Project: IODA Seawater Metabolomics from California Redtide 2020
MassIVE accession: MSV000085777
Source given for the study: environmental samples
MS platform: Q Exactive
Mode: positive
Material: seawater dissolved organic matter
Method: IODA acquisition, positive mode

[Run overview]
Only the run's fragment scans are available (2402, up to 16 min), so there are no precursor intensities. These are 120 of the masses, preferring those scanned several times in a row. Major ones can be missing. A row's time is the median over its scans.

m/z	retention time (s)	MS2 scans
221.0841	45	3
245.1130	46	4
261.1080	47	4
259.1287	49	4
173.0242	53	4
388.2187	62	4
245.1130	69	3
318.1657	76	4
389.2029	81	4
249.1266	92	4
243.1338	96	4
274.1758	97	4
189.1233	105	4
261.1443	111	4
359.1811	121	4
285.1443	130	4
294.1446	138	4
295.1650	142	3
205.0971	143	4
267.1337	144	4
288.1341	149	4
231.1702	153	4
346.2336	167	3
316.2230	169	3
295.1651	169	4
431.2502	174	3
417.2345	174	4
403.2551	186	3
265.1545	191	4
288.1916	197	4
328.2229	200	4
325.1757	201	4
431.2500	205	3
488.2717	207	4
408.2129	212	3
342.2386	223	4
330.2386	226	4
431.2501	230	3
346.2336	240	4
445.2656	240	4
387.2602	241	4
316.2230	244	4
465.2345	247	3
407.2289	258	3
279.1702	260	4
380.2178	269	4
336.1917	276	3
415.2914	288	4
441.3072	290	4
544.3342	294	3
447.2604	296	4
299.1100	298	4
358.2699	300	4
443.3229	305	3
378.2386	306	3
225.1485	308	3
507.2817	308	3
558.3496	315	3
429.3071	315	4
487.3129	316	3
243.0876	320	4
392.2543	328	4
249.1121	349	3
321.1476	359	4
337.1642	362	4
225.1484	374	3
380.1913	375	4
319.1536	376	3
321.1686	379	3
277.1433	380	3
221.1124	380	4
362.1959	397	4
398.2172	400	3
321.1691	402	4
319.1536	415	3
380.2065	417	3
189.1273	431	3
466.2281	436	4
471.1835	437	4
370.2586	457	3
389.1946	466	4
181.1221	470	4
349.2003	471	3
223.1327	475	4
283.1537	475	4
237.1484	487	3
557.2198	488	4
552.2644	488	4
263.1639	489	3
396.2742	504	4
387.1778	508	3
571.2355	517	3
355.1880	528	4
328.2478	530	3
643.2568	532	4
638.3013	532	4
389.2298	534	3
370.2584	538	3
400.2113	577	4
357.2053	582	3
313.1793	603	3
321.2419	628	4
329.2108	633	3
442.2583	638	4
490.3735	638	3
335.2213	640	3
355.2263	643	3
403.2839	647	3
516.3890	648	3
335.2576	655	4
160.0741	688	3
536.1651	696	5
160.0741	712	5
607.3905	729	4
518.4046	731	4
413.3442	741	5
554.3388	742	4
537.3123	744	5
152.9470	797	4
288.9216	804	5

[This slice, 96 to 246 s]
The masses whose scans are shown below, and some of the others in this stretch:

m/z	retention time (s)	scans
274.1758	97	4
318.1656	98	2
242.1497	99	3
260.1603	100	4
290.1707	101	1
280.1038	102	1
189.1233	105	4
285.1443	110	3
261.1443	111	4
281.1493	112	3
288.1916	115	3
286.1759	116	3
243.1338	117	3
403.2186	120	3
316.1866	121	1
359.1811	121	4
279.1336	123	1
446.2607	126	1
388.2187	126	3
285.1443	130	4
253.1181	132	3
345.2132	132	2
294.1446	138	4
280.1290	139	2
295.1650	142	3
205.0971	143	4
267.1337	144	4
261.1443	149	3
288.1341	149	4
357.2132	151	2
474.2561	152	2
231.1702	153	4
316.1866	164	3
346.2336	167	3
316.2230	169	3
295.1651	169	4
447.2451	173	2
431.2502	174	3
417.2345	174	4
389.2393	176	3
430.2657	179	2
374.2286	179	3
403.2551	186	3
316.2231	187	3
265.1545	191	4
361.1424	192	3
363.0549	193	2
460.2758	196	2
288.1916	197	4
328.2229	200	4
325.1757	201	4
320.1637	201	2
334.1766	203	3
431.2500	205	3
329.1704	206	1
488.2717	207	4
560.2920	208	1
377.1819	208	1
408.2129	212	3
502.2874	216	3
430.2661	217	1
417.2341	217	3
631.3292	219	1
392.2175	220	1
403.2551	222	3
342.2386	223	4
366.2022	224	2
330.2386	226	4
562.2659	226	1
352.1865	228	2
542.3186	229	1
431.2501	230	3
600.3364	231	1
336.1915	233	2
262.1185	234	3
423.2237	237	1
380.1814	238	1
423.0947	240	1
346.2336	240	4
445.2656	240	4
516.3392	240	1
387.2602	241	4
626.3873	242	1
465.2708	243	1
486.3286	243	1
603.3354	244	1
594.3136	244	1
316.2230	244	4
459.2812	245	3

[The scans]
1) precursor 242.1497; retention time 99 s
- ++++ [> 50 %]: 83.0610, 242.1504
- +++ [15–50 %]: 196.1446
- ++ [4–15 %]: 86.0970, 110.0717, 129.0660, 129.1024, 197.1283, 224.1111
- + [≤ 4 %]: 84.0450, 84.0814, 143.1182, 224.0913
Ion formula C11H20N3O3+; adduct and structure open.
Annotated peaks: 83.0610: C4H7N2+ | 86.0970: C5H12N+ | 110.0717: C5H8N3+ | 129.0660: C5H9N2O2+ | 129.1024: C6H13N2O+ | 196.1446: C10H18N3O+ | 197.1283: C10H17N2O2+ | 242.1504: C11H20N3O3+ precursor

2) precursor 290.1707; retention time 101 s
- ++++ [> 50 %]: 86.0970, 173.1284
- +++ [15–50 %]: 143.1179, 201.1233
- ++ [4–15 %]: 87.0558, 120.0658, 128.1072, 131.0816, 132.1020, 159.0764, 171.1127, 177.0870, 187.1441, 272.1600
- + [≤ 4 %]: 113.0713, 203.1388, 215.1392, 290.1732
Likely formula C12H23N3O5 ([M+H]+, ion C12H24N3O5+). Likely class: Carboxylic acids and derivatives.
Annotated peaks: 86.0970: C5H12N+ | 87.0558: C3H7N2O+ | 120.0658: C4H10NO3+ | 128.1072: C7H14NO+ | 132.1020: C6H14NO2+ | 143.1179: C7H15N2O+ | 159.0764: C6H11N2O3+ | 171.1127: C8H15N2O2+ | 173.1284: C8H17N2O2+ | 177.0870: C6H13N2O4+ | 187.1441: C9H19N2O2+ | 201.1233: C9H17N2O3+ | 272.1600: C12H22N3O4+ | 290.1732: C12H24N3O5+ precursor
Structure candidates for C12H23N3O5 [M+H]+, most likely first: Leu-Ser-Ala, CC(C)CC(N)C(=O)NC(CO)C(=O)NC(C)C(=O)O (8%) | Ser-Leu-Ala, CC(C)CC(NC(=O)C(N)CO)C(=O)NC(C)C(=O)O (7%) | Gly-Leu-Thr, CC(C)CC(NC(=O)CN)C(=O)NC(C(=O)O)C(C)O (6%) | not listed (79%)

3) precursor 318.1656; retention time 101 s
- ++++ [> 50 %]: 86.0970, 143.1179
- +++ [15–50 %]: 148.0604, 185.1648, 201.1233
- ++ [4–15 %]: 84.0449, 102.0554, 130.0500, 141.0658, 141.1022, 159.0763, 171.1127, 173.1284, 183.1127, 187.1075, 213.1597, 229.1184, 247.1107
Likely formula C13H23N3O6 ([M+H]+, ion C13H24N3O6+).
Annotated peaks: 84.0449: C4H6NO+ | 86.0970: C5H12N+ | 102.0554: C4H8NO2+ | 130.0500: C5H8NO3+ | 141.0658: C6H9N2O2+ | 141.1022: C7H13N2O+ | 143.1179: C7H15N2O+ | 148.0604: C5H10NO4+ | 159.0763: C6H11N2O3+ | 171.1127: C8H15N2O2+ | 173.1284: C8H17N2O2+ | 183.1127: C9H15N2O2+ | 185.1648: C10H21N2O+ | 187.1075: C8H15N2O3+ | 201.1233: C9H17N2O3+ | 213.1597: C11H21N2O2+ | 229.1184: C10H17N2O4+

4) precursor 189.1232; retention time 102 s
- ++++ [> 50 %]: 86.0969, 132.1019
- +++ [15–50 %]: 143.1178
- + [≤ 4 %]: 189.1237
Likely formula C8H16N2O3 ([M+H]+, ion C8H17N2O3+).
Annotated peaks: 86.0969: C5H12N+ | 132.1019: C6H14NO2+ | 143.1178: C7H15N2O+ | 189.1237: C8H17N2O3+ precursor
Structure candidates for C8H16N2O3 [M+H]+, most likely first: Gly-Ile, CCC(C)C(NC(=O)CN)C(=O)O (16%) | Gly-Leu, CC(C)CC(NC(=O)CN)C(=O)O (12%) | not listed (72%)

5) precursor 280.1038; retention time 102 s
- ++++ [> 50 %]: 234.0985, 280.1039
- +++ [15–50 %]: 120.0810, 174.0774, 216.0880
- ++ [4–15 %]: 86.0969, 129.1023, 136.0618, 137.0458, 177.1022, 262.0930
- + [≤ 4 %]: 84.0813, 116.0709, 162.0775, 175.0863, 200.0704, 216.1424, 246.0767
Likely formula C11H13N5O4 ([M+H]+, ion C11H14N5O4+).
Annotated peaks: 84.0813: C5H10N+ | 120.0810: C8H10N+ | 136.0618: C5H6N5+ | 137.0458: C5H5N4O+ | 174.0774: C8H8N5+ | 177.1022: C10H13N2O+ | 216.0880: C10H10N5O+ | 234.0985: C10H12N5O2+ | 262.0930: C11H12N5O3+ | 280.1039: C11H14N5O4+ precursor
Structure candidates for C11H13N5O4 [M+H]+, most likely first: O=C(O)CCCC(Nc1ncnc2nc[nH]c12)C(=O)O (in silico) (16%) | not listed (84%)

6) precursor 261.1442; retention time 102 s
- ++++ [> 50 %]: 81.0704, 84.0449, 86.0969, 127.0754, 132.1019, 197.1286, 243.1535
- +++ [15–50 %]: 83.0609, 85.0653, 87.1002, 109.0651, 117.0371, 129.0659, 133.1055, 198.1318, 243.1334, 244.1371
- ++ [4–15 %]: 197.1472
Likely formula C11H20N2O5 ([M+H]+, ion C11H21N2O5+). Likely class: Carboxylic acids and derivatives.
Annotated peaks: 81.0704: C6H9+ | 83.0609: C4H7N2+ | 84.0449: C4H6NO+ | 85.0653: C5H9O+ | 86.0969: C5H12N+ | 109.0651: C7H9O+ | 127.0754: C7H11O2+ | 129.0659: C5H9N2O2+ | 132.1019: C6H14NO2+ | 197.1286: C10H17N2O2+ | 243.1334: C11H19N2O4+

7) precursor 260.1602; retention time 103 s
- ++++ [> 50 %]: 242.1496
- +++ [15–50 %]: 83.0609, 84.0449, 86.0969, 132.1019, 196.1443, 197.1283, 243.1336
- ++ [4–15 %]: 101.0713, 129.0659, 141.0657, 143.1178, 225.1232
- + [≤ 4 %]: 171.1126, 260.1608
Likely formula C11H21N3O4 ([M+H]+, ion C11H22N3O4+). Likely class: Carboxylic acids and derivatives.
Annotated peaks: 83.0609: C4H7N2+ | 84.0449: C4H6NO+ | 86.0969: C5H12N+ | 101.0713: C4H9N2O+ | 129.0659: C5H9N2O2+ | 132.1019: C6H14NO2+ | 141.0657: C6H9N2O2+ | 143.1178: C7H15N2O+ | 196.1443: C10H18N3O+ | 197.1283: C10H17N2O2+ | 225.1232: C11H17N2O3+ | 242.1496: C11H20N3O3+ | 243.1336: C11H19N2O4+ | 260.1608: C11H22N3O4+ precursor
Structure candidates for C11H21N3O4 [M+H]+, most likely first: Gln-Ile, CCC(C)C(NC(=O)C(N)CCC(N)=O)C(=O)O (10%) | Gln-Leu, CC(C)CC(NC(=O)C(N)CCC(N)=O)C(=O)O (6%) | not listed (84%)

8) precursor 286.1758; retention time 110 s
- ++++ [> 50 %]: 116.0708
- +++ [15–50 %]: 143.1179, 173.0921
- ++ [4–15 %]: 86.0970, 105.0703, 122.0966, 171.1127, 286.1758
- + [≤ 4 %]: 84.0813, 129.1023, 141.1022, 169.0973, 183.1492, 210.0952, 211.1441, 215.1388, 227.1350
Likely formula C13H23N3O4 ([M+H]+, ion C13H24N3O4+). Likely class: Carboxylic acids and derivatives.
Annotated peaks: 86.0970: C5H12N+ | 105.0703: C8H9+ | 116.0708: C5H10NO2+ | 122.0966: C8H12N+ | 143.1179: C7H15N2O+ | 171.1127: C8H15N2O2+ | 173.0921: C7H13N2O3+ | 286.1758: C13H24N3O4+ precursor
Structure candidates for C13H23N3O4 [M+H]+, most likely first: Gly-Leu-Pro, CC(C)CC(NC(=O)CN)C(=O)N1CCCC1C(=O)O (14%) | Ala-Val-Pro, CC(N)C(=O)NC(C(=O)N1CCCC1C(=O)O)C(C)C (9%) | Gly-Ile-Pro, CCC(C)C(NC(=O)CN)C(=O)N1CCCC1C(=O)O (6%) | CC(C)CC(N)C(=O)NCC(=O)N1CCCC1C(=O)O (6%) | Val-Ala-Pro, CC(NC(=O)C(N)C(C)C)C(=O)N1CCCC1C(=O)O (3%) | not listed (62%)

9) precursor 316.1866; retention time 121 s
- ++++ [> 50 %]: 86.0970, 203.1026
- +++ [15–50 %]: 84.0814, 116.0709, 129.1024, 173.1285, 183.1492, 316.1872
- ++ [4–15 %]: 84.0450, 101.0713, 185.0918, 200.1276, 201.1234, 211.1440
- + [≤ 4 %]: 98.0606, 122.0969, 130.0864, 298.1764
Likely formula C14H25N3O5 ([M+H]+, ion C14H26N3O5+). Likely class: Polypeptides.
Annotated peaks: 84.0450: C4H6NO+ | 84.0814: C5H10N+ | 86.0970: C5H12N+ | 101.0713: C4H9N2O+ | 116.0709: C5H10NO2+ | 129.1024: C6H13N2O+ | 173.1285: C8H17N2O2+ | 183.1492: C10H19N2O+ | 185.0918: C8H13N2O3+ | 200.1276: C10H18NO3+ | 201.1234: C9H17N2O3+ | 203.1026: C8H15N2O4+ | 211.1440: C11H19N2O2+ | 316.1872: C14H26N3O5+ precursor

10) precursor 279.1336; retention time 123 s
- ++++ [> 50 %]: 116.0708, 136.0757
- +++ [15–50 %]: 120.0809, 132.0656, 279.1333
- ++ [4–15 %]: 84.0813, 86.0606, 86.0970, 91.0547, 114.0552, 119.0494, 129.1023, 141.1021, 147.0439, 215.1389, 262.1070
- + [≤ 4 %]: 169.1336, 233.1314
Likely formula C14H18N2O4 ([M+H]+, ion C14H19N2O4+).
Annotated peaks: 84.0813: C5H10N+ | 86.0606: C4H8NO+ | 86.0970: C5H12N+ | 91.0547: C7H7+ | 114.0552: C5H8NO2+ | 116.0708: C5H10NO2+ | 119.0494: C8H7O+ | 120.0809: C8H10N+ | 129.1023: C6H13N2O+ | 132.0656: C5H10NO3+ | 136.0757: C8H10NO+ | 141.1021: C7H13N2O+ | 147.0439: C9H7O2+ | 262.1070: C14H16NO4+ | 279.1333: C14H19N2O4+ precursor
Structure candidates for C14H18N2O4 [M+H]+, most likely first: tyrosyl-proline, NC(Cc1ccc(O)cc1)C(=O)N1CCCC1C(=O)O (13%) | NC(Cc1ccccc1)C(=O)N1CC(O)CC1C(=O)O (11%) | not listed (76%)

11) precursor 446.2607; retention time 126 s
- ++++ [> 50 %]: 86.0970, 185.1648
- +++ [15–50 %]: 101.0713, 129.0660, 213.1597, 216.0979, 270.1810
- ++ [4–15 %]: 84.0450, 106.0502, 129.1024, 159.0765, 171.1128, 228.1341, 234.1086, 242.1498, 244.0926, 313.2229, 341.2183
Likely formula C19H35N5O7 ([M+H]+, ion C19H36N5O7+).
Annotated peaks: 84.0450: C4H6NO+ | 86.0970: C5H12N+ | 101.0713: C4H9N2O+ | 106.0502: C3H8NO3+ | 129.0660: C5H9N2O2+ | 129.1024: C6H13N2O+ | 159.0765: C6H11N2O3+ | 171.1128: C8H15N2O2+ | 185.1648: C10H21N2O+ | 213.1597: C11H21N2O2+ | 216.0979: C8H14N3O4+ | 228.1341: C10H18N3O3+ | 234.1086: C8H16N3O5+ | 242.1498: C11H20N3O3+ | 244.0926: C9H14N3O5+ | 270.1810: C13H24N3O3+ | 313.2229: C15H29N4O3+ | 341.2183: C16H29N4O4+

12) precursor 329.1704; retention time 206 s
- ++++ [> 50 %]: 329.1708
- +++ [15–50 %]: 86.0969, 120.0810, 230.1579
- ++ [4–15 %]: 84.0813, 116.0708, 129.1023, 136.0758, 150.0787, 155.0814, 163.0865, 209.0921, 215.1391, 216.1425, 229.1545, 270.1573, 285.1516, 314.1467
Best ion formula, uncertain: C15H25N2O6+. The call may need more than this one scan.
Annotated peaks: 84.0813: C5H10N+ | 86.0969: C5H12N+ | 116.0708: C5H10NO2+ | 120.0810: C8H10N+ | 129.1023: C6H13N2O+ | 136.0758: C8H10NO+ | 150.0787: C8H10N2O+• | 155.0814: C7H11N2O2+ | 163.0865: C9H11N2O+ | 209.0921: C10H13N2O3+ | 215.1391: C10H19N2O3+ | 229.1545: C11H21N2O3+ | 270.1573: C13H22N2O4+• | 314.1467: C14H22N2O6+• | 329.1708: C15H25N2O6+ precursor

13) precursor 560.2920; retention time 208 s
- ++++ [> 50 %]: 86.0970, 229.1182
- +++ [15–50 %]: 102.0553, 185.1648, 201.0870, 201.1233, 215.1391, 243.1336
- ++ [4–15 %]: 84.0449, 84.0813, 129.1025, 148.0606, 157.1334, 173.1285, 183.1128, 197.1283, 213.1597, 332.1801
[M+H]+ of C24H41N5O10; a weak lead is CCC(C)C(NC(=O)C(C)NC(=O)C(CC(C)C)NC(=O)C(N)CCC(=O)O)C(=O)NC(CC(=O)O)C(=O)O or something close to it.
Annotated peaks: 84.0449: C4H6NO+ | 84.0813: C5H10N+ | 86.0970: C5H12N+ | 102.0553: C4H8NO2+ | 129.1025: C6H13N2O+ | 148.0606: C5H10NO4+ | 157.1334: C8H17N2O+ | 173.1285: C8H17N2O2+ | 183.1128: C9H15N2O2+ | 185.1648: C10H21N2O+ | 197.1283: C10H17N2O2+ | 201.0870: C8H13N2O4+ | 201.1233: C9H17N2O3+ | 213.1597: C11H21N2O2+ | 215.1391: C10H19N2O3+ | 229.1182: C10H17N2O4+ | 243.1336: C11H19N2O4+

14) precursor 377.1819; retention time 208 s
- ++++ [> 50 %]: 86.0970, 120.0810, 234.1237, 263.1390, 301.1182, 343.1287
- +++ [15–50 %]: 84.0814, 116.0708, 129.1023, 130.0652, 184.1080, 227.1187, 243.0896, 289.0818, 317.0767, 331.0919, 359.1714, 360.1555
[M+H]+ of C18H24N4O5; a weak lead is Asn-Phe-Pro, NC(=O)CC(N)C(=O)NC(Cc1ccccc1)C(=O)N1CCCC1C(=O)O or something close to it.
Annotated peaks: 84.0814: C5H10N+ | 86.0970: C5H12N+ | 116.0708: C5H10NO2+ | 120.0810: C8H10N+ | 129.1023: C6H13N2O+ | 130.0652: C9H8N+ | 184.1080: C8H14N3O2+ | 227.1187: C14H15N2O+ | 234.1237: C12H16N3O2+ | 243.0896: C14H13NO3+• | 263.1390: C14H19N2O3+ | 289.0818: C14H13N2O5+ | 301.1182: C16H17N2O4+ | 359.1714: C18H23N4O4+ | 360.1555: C18H22N3O5+
Structure candidates for C18H24N4O5 [M+H]+, most likely first: Asn-Phe-Pro, NC(=O)CC(N)C(=O)NC(Cc1ccccc1)C(=O)N1CCCC1C(=O)O (38%) | not listed (62%)

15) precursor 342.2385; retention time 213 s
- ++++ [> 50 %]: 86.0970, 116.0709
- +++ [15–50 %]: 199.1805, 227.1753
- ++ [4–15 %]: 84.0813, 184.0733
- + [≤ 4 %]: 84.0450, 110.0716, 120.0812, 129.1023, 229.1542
[M+H]+ of C17H31N3O4; a weak lead is Ile-Ile-Pro, CCC(C)C(N)C(=O)NC(C(=O)N1CCCC1C(=O)O)C(C)CC or something close to it.
Annotated peaks: 84.0813: C5H10N+ | 86.0970: C5H12N+ | 116.0709: C5H10NO2+ | 199.1805: C11H23N2O+ | 227.1753: C12H23N2O2+
Structure candidates for C17H31N3O4 [M+H]+, most likely first: Ile-Ile-Pro, CCC(C)C(N)C(=O)NC(C(=O)N1CCCC1C(=O)O)C(C)CC (25%) | Ile-Leu-Pro, CCC(C)C(N)C(=O)NC(CC(C)C)C(=O)N1CCCC1C(=O)O (8%) | Leu-Ile-Pro, CCC(C)C(NC(=O)C(N)CC(C)C)C(=O)N1CCCC1C(=O)O (5%) | Leu-Leu-Pro, CC(C)CC(N)C(=O)NC(CC(C)C)C(=O)N1CCCC1C(=O)O (5%) | not listed (57%)

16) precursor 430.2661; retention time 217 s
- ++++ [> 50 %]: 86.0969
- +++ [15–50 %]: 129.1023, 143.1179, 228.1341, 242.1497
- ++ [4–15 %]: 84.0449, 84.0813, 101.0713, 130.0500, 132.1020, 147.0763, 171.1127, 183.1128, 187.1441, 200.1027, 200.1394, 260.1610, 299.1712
Likely formula C19H35N5O6 ([M+H]+, ion C19H36N5O6+).
Annotated peaks: 84.0449: C4H6NO+ | 84.0813: C5H10N+ | 86.0969: C5H12N+ | 101.0713: C4H9N2O+ | 129.1023: C6H13N2O+ | 130.0500: C5H8NO3+ | 132.1020: C6H14NO2+ | 143.1179: C7H15N2O+ | 147.0763: C5H11N2O3+ | 171.1127: C8H15N2O2+ | 183.1128: C9H15N2O2+ | 187.1441: C9H19N2O2+ | 200.1027: C8H14N3O3+ | 200.1394: C9H18N3O2+ | 228.1341: C10H18N3O3+ | 242.1497: C11H20N3O3+ | 260.1610: C11H22N3O4+ | 299.1712: C13H23N4O4+

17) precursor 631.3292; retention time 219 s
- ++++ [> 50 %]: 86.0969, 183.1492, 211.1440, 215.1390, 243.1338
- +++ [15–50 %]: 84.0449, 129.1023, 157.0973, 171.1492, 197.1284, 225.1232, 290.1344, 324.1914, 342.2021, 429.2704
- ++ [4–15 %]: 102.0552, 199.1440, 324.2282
Fragments with one fitting formula: 171.1492 C9H19N2O+, 157.0973 C7H13N2O2+, 129.1023 C6H13N2O+, 102.0552 C4H8NO2+, 86.0969 C5H12N+, 84.0449 C4H6NO+. Formula candidates: C27H47N6O11+ 0.30. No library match.

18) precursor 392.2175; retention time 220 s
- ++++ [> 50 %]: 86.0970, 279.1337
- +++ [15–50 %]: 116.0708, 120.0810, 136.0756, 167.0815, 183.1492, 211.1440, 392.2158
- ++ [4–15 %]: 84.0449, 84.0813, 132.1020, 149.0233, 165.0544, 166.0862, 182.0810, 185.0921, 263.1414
[M+H]+ of C20H29N3O5; a weak lead is Ile-Pro-Tyr, CCC(C)C(N)C(=O)N1CCCC1C(=O)NC(Cc1ccc(O)cc1)C(=O)O or something close to it.
Annotated peaks: 84.0449: C4H6NO+ | 84.0813: C5H10N+ | 86.0970: C5H12N+ | 116.0708: C5H10NO2+ | 120.0810: C8H10N+ | 132.1020: C6H14NO2+ | 136.0756: C8H10NO+ | 149.0233: C8H5O3+ | 165.0544: C9H9O3+ | 166.0862: C9H12NO2+ | 167.0815: C8H11N2O2+ | 182.0810: C9H12NO3+ | 183.1492: C10H19N2O+ | 185.0921: C8H13N2O3+ | 211.1440: C11H19N2O2+ | 279.1337: C14H19N2O4+ | 392.2158: C20H30N3O5+ precursor
Structure candidates for C20H29N3O5 [M+H]+, most likely first: Ile-Pro-Tyr, CCC(C)C(N)C(=O)N1CCCC1C(=O)NC(Cc1ccc(O)cc1)C(=O)O (18%) | Leu-Pro-Tyr, CC(C)CC(N)C(=O)N1CCCC1C(=O)NC(Cc1ccc(O)cc1)C(=O)O (18%) | not listed (64%)

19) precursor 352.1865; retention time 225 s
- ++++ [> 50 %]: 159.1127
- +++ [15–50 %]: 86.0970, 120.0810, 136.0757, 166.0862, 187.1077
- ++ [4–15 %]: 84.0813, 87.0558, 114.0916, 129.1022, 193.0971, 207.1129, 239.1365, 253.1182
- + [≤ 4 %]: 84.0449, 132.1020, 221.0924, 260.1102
[M+H]+ of C17H25N3O5; a weak lead is Val-Ser-Phe, CC(C)C(N)C(=O)NC(CO)C(=O)NC(Cc1ccccc1)C(=O)O or something close to it. Likely class: Polypeptides.
Annotated peaks: 84.0813: C5H10N+ | 86.0970: C5H12N+ | 87.0558: C3H7N2O+ | 114.0916: C6H12NO+ | 120.0810: C8H10N+ | 129.1022: C6H13N2O+ | 136.0757: C8H10NO+ | 159.1127: C7H15N2O2+ | 166.0862: C9H12NO2+ | 187.1077: C8H15N2O3+ | 193.0971: C10H13N2O2+ | 207.1129: C11H15N2O2+ | 253.1182: C12H17N2O4+

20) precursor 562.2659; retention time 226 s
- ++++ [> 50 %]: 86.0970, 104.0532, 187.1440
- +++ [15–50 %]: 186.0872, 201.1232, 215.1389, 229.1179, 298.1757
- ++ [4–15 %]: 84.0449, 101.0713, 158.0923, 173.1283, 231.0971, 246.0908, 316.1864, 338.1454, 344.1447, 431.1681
Fragments with one fitting formula: 173.1283 C8H17N2O2+, 158.0923 C6H12N3O2+, 101.0713 C4H9N2O+, 86.0970 C5H12N+, 84.0449 C4H6NO+. No formula scored well. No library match.

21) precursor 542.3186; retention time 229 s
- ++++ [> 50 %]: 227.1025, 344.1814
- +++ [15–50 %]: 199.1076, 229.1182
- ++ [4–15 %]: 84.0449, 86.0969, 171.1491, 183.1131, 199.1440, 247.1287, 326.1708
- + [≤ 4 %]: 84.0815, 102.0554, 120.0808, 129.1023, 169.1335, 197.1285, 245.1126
Likely formula C25H43N5O8 ([M+H]+, ion C25H44N5O8+).
Annotated peaks: 84.0449: C4H6NO+ | 86.0969: C5H12N+ | 171.1491: C9H19N2O+ | 183.1131: C9H15N2O2+ | 199.1076: C9H15N2O3+ | 199.1440: C10H19N2O2+ | 227.1025: C10H15N2O4+ | 229.1182: C10H17N2O4+ | 247.1287: C10H19N2O5+ | 326.1708: C15H24N3O5+ | 344.1814: C15H26N3O6+
Structure candidates for C25H43N5O8 [M+H]+, most likely first: CC(C)C(N)C(=O)NC(C(=O)N1CCCC1C(=O)NC(CCC(=O)O)C(=O)NC(C(=O)O)C(C)C)C(C)C (in silico) (10%) | not listed (90%)

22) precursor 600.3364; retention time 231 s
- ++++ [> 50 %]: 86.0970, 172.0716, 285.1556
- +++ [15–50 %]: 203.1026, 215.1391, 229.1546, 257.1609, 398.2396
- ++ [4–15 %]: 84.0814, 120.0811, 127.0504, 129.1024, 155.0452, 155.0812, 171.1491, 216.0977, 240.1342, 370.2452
Likely formula C26H45N7O9 ([M+H]+, ion C26H46N7O9+).
Annotated peaks: 84.0814: C5H10N+ | 86.0970: C5H12N+ | 120.0811: C8H10N+ | 127.0504: C5H7N2O2+ | 129.1024: C6H13N2O+ | 155.0452: C6H7N2O3+ | 155.0812: C7H11N2O2+ | 171.1491: C9H19N2O+ | 172.0716: C6H10N3O3+ | 203.1026: C8H15N2O4+ | 215.1391: C10H19N2O3+ | 216.0977: C8H14N3O4+ | 229.1546: C11H21N2O3+ | 240.1342: C11H18N3O3+ | 257.1609: C11H21N4O3+

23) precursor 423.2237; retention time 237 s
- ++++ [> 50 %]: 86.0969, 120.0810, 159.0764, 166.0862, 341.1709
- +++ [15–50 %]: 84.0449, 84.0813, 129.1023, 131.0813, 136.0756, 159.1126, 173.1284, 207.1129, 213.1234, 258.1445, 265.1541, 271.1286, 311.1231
Likely formula C20H30N4O6 ([M+H]+, ion C20H31N4O6+).
Annotated peaks: 84.0449: C4H6NO+ | 84.0813: C5H10N+ | 86.0969: C5H12N+ | 120.0810: C8H10N+ | 129.1023: C6H13N2O+ | 136.0756: C8H10NO+ | 159.0764: C6H11N2O3+ | 159.1126: C7H15N2O2+ | 166.0862: C9H12NO2+ | 173.1284: C8H17N2O2+ | 207.1129: C11H15N2O2+ | 213.1234: C10H17N2O3+ | 258.1445: C11H20N3O4+ | 265.1541: C14H21N2O3+ | 271.1286: C12H19N2O5+ | 311.1231: C14H19N2O6+ | 341.1709: C16H25N2O6+

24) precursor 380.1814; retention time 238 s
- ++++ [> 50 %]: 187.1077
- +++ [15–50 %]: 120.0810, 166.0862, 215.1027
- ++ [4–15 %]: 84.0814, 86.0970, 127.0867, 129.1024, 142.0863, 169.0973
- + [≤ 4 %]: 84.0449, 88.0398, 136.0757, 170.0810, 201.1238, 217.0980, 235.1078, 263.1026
Likely Asp-Val-Phe, CC(C)C(NC(=O)C(N)CC(=O)O)C(=O)NC(Cc1ccccc1)C(=O)O or a close isomer (C18H25N3O6, [M+H]+).
Annotated peaks: 84.0814: C5H10N+ | 86.0970: C5H12N+ | 120.0810: C8H10N+ | 127.0867: C6H11N2O+ | 129.1024: C6H13N2O+ | 142.0863: C7H12NO2+ | 166.0862: C9H12NO2+ | 169.0973: C8H13N2O2+ | 187.1077: C8H15N2O3+ | 215.1027: C9H15N2O4+

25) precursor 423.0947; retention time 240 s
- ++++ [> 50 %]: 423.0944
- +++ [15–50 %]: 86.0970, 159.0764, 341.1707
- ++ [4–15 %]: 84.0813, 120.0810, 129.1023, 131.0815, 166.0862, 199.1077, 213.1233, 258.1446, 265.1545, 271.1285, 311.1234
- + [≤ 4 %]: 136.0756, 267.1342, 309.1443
Fragments with one fitting formula: 159.0764 C6H11N2O3+, 136.0756 C8H10NO+, 129.1023 C6H13N2O+, 120.0810 C8H10N+, 86.0970 C5H12N+, 84.0813 C5H10N+. No formula scored well. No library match.

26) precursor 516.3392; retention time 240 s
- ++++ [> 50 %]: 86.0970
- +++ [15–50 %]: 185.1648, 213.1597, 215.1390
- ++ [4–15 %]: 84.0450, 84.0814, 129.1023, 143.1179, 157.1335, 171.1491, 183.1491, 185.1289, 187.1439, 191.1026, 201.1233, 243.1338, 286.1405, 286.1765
Best ion formula, uncertain: C24H46N5O7+.
Annotated peaks: 84.0450: C4H6NO+ | 84.0814: C5H10N+ | 86.0970: C5H12N+ | 129.1023: C6H13N2O+ | 143.1179: C7H15N2O+ | 157.1335: C8H17N2O+ | 171.1491: C9H19N2O+ | 183.1491: C10H19N2O+ | 185.1289: C9H17N2O2+ | 185.1648: C10H21N2O+ | 187.1439: C9H19N2O2+ | 191.1026: C7H15N2O4+ | 201.1233: C9H17N2O3+ | 213.1597: C11H21N2O2+ | 215.1390: C10H19N2O3+ | 243.1338: C11H19N2O4+ | 286.1405: C12H20N3O5+ | 286.1765: C13H24N3O4+
Structure candidates for C24H45N5O7 [M+H]+, most likely first: CCC(C)C(N)C(=O)NC(C(=O)NC(C)C(=O)NC(C(=O)NC(C(=O)O)C(C)O)C(C)CC)C(C)C (in silico) (10%) | CCC(C)C(N)C(=O)NC(CC(C)C)C(=O)NC(C(=O)NC(C)C(=O)NC(C(=O)O)C(C)C)C(C)O (3%) | not listed (87%)

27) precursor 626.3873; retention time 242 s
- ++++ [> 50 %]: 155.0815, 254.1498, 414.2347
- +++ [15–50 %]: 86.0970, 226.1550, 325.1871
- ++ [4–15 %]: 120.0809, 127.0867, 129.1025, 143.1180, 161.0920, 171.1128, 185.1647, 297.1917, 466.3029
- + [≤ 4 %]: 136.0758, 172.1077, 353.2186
Best ion formula, uncertain: C29H52N7O8+.
Annotated peaks: 86.0970: C5H12N+ | 120.0809: C8H10N+ | 127.0867: C6H11N2O+ | 129.1025: C6H13N2O+ | 143.1180: C7H15N2O+ | 155.0815: C7H11N2O2+ | 161.0920: C6H13N2O3+ | 171.1128: C8H15N2O2+ | 185.1647: C10H21N2O+ | 226.1550: C11H20N3O2+ | 254.1498: C12H20N3O3+ | 414.2347: C18H32N5O6+ | 466.3029: C23H40N5O5+

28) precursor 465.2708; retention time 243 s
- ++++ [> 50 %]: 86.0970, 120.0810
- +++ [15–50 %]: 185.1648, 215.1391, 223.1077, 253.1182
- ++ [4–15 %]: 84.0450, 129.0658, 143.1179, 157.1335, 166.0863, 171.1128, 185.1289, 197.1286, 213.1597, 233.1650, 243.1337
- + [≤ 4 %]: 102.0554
Best ion formula, uncertain: C23H37N4O6+. Likely class: Polypeptides.
Annotated peaks: 84.0450: C4H6NO+ | 86.0970: C5H12N+ | 120.0810: C8H10N+ | 129.0658: C5H9N2O2+ | 143.1179: C7H15N2O+ | 157.1335: C8H17N2O+ | 166.0863: C9H12NO2+ | 171.1128: C8H15N2O2+ | 185.1289: C9H17N2O2+ | 185.1648: C10H21N2O+ | 197.1286: C10H17N2O2+ | 213.1597: C11H21N2O2+ | 215.1391: C10H19N2O3+ | 223.1077: C11H15N2O3+ | 233.1650: C14H21N2O+ | 243.1337: C11H19N2O4+ | 253.1182: C12H17N2O4+

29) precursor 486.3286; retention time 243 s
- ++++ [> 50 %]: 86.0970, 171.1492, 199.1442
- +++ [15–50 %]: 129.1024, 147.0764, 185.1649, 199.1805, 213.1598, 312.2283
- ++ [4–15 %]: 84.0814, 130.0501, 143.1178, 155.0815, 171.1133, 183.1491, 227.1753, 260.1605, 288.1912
Best ion formula, uncertain: C23H44N5O6+.
Annotated peaks: 84.0814: C5H10N+ | 86.0970: C5H12N+ | 129.1024: C6H13N2O+ | 130.0501: C5H8NO3+ | 143.1178: C7H15N2O+ | 147.0764: C5H11N2O3+ | 155.0815: C7H11N2O2+ | 171.1133: C8H15N2O2+ | 171.1492: C9H19N2O+ | 183.1491: C10H19N2O+ | 185.1649: C10H21N2O+ | 199.1442: C10H19N2O2+ | 199.1805: C11H23N2O+ | 213.1598: C11H21N2O2+ | 227.1753: C12H23N2O2+ | 260.1605: C11H22N3O4+ | 288.1912: C13H26N3O4+ | 312.2283: C16H30N3O3+

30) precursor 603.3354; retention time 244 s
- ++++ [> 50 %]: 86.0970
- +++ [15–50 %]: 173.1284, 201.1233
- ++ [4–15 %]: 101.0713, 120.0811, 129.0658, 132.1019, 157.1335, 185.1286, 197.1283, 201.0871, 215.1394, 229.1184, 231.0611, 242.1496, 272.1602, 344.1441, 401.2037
Best ion formula, uncertain: C26H47N6O10+.
Annotated peaks: 86.0970: C5H12N+ | 101.0713: C4H9N2O+ | 120.0811: C8H10N+ | 129.0658: C5H9N2O2+ | 132.1019: C6H14NO2+ | 157.1335: C8H17N2O+ | 173.1284: C8H17N2O2+ | 185.1286: C9H17N2O2+ | 197.1283: C10H17N2O2+ | 201.0871: C8H13N2O4+ | 201.1233: C9H17N2O3+ | 215.1394: C10H19N2O3+ | 229.1184: C10H17N2O4+ | 231.0611: C8H11N2O6+ | 242.1496: C11H20N3O3+ | 272.1602: C12H22N3O4+ | 401.2037: C17H29N4O7+

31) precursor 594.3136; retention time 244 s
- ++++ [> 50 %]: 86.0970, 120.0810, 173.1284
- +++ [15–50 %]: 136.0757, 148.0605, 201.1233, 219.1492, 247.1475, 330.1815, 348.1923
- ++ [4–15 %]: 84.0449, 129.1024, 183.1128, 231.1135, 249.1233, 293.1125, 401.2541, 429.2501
Fragments with one fitting formula: 173.1284 C8H17N2O2+, 148.0605 C5H10NO4+, 136.0757 C8H10NO+, 129.1024 C6H13N2O+, 120.0810 C8H10N+, 86.0970 C5H12N+, 84.0449 C4H6NO+. Formula candidates: C28H44N5O9+ 0.26. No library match.

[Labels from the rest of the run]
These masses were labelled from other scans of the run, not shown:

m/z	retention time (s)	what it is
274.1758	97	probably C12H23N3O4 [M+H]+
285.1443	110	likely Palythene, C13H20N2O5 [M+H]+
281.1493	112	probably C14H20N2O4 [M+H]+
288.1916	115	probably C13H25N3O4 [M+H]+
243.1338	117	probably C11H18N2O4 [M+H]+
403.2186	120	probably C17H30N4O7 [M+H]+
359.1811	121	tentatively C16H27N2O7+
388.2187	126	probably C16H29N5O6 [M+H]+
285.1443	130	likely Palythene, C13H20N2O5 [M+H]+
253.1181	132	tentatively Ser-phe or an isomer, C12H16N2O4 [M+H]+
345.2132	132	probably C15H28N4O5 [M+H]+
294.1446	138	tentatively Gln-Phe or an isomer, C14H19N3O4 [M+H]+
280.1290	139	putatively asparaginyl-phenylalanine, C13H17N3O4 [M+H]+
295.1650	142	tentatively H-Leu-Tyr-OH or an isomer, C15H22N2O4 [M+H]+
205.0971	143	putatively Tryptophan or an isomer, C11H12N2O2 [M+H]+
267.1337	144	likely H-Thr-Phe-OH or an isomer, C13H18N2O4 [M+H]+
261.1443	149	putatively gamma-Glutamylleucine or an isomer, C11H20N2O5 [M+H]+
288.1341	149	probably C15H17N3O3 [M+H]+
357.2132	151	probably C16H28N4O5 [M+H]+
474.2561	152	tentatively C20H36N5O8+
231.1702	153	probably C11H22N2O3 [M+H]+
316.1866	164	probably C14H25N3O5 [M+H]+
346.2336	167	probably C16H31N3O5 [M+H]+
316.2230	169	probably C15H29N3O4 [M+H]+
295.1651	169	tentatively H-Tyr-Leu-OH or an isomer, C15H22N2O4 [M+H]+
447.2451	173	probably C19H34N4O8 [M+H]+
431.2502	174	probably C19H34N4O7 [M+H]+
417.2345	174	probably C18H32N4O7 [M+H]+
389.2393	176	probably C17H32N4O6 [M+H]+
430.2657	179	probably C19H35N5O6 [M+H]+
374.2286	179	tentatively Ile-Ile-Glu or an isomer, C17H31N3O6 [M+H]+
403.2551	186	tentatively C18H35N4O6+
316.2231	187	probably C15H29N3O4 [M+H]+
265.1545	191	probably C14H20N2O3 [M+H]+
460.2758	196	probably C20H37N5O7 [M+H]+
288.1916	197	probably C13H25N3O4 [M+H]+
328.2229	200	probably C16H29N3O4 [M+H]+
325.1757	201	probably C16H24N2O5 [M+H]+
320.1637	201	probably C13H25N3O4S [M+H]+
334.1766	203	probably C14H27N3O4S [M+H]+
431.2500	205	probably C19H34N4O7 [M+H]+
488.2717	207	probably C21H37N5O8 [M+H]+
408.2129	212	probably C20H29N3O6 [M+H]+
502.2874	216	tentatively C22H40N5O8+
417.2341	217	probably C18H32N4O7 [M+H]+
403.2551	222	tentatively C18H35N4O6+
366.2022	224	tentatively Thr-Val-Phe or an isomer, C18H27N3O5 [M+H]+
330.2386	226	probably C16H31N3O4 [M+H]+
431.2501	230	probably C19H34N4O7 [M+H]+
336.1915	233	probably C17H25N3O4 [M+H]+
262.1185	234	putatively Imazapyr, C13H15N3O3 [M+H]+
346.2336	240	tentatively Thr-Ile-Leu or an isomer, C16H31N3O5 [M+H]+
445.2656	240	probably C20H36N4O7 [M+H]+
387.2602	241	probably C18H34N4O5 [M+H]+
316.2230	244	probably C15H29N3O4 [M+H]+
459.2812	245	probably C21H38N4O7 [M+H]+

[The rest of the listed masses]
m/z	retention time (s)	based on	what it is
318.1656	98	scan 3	probably C13H23N3O6 [M+H]+
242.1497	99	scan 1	C11H20N3O3+
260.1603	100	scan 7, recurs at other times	probably C11H21N3O4 [M+H]+ (perhaps background, or a peak's tail)
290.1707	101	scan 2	probably C12H23N3O5 [M+H]+
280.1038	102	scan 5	probably C11H13N5O4 [M+H]+
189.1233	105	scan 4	probably C8H16N2O3 [M+H]+
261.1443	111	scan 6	probably C11H20N2O5 [M+H]+
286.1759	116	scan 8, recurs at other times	probably C13H23N3O4 [M+H]+ (perhaps background, or a peak's tail)
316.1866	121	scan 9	probably C14H25N3O5 [M+H]+
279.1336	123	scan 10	probably C14H18N2O4 [M+H]+
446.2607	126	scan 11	probably C19H35N5O7 [M+H]+
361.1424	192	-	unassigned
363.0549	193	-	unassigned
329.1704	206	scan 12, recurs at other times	tentatively C15H25N2O6+ (perhaps background, or a peak's tail)
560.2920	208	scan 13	tentatively CCC(C)C(NC(=O)C(C)NC(=O)C(CC(C)C)NC(=O)C(N)CCC(=O)O)C(=O)NC(CC(=O)O)C(=O)O or an isomer, C24H41N5O10 [M+H]+
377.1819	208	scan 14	tentatively Asn-Phe-Pro or an isomer, C18H24N4O5 [M+H]+
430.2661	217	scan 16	probably C19H35N5O6 [M+H]+
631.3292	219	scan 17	unassigned
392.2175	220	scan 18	tentatively Ile-Pro-Tyr or an isomer, C20H29N3O5 [M+H]+
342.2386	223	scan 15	tentatively Ile-Ile-Pro or an isomer, C17H31N3O4 [M+H]+
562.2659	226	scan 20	unassigned
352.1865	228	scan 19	tentatively Val-Ser-Phe or an isomer, C17H25N3O5 [M+H]+
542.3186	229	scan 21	probably C25H43N5O8 [M+H]+
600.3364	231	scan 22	probably C26H45N7O9 [M+H]+
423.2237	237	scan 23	probably C20H30N4O6 [M+H]+
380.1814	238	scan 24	likely Asp-Val-Phe or an isomer, C18H25N3O6 [M+H]+
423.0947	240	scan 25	unassigned
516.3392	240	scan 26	tentatively C24H46N5O7+
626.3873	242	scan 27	tentatively C29H52N7O8+
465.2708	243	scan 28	tentatively C23H37N4O6+
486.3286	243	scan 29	tentatively C23H44N5O6+
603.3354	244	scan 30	tentatively C26H47N6O10+
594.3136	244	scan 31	unassigned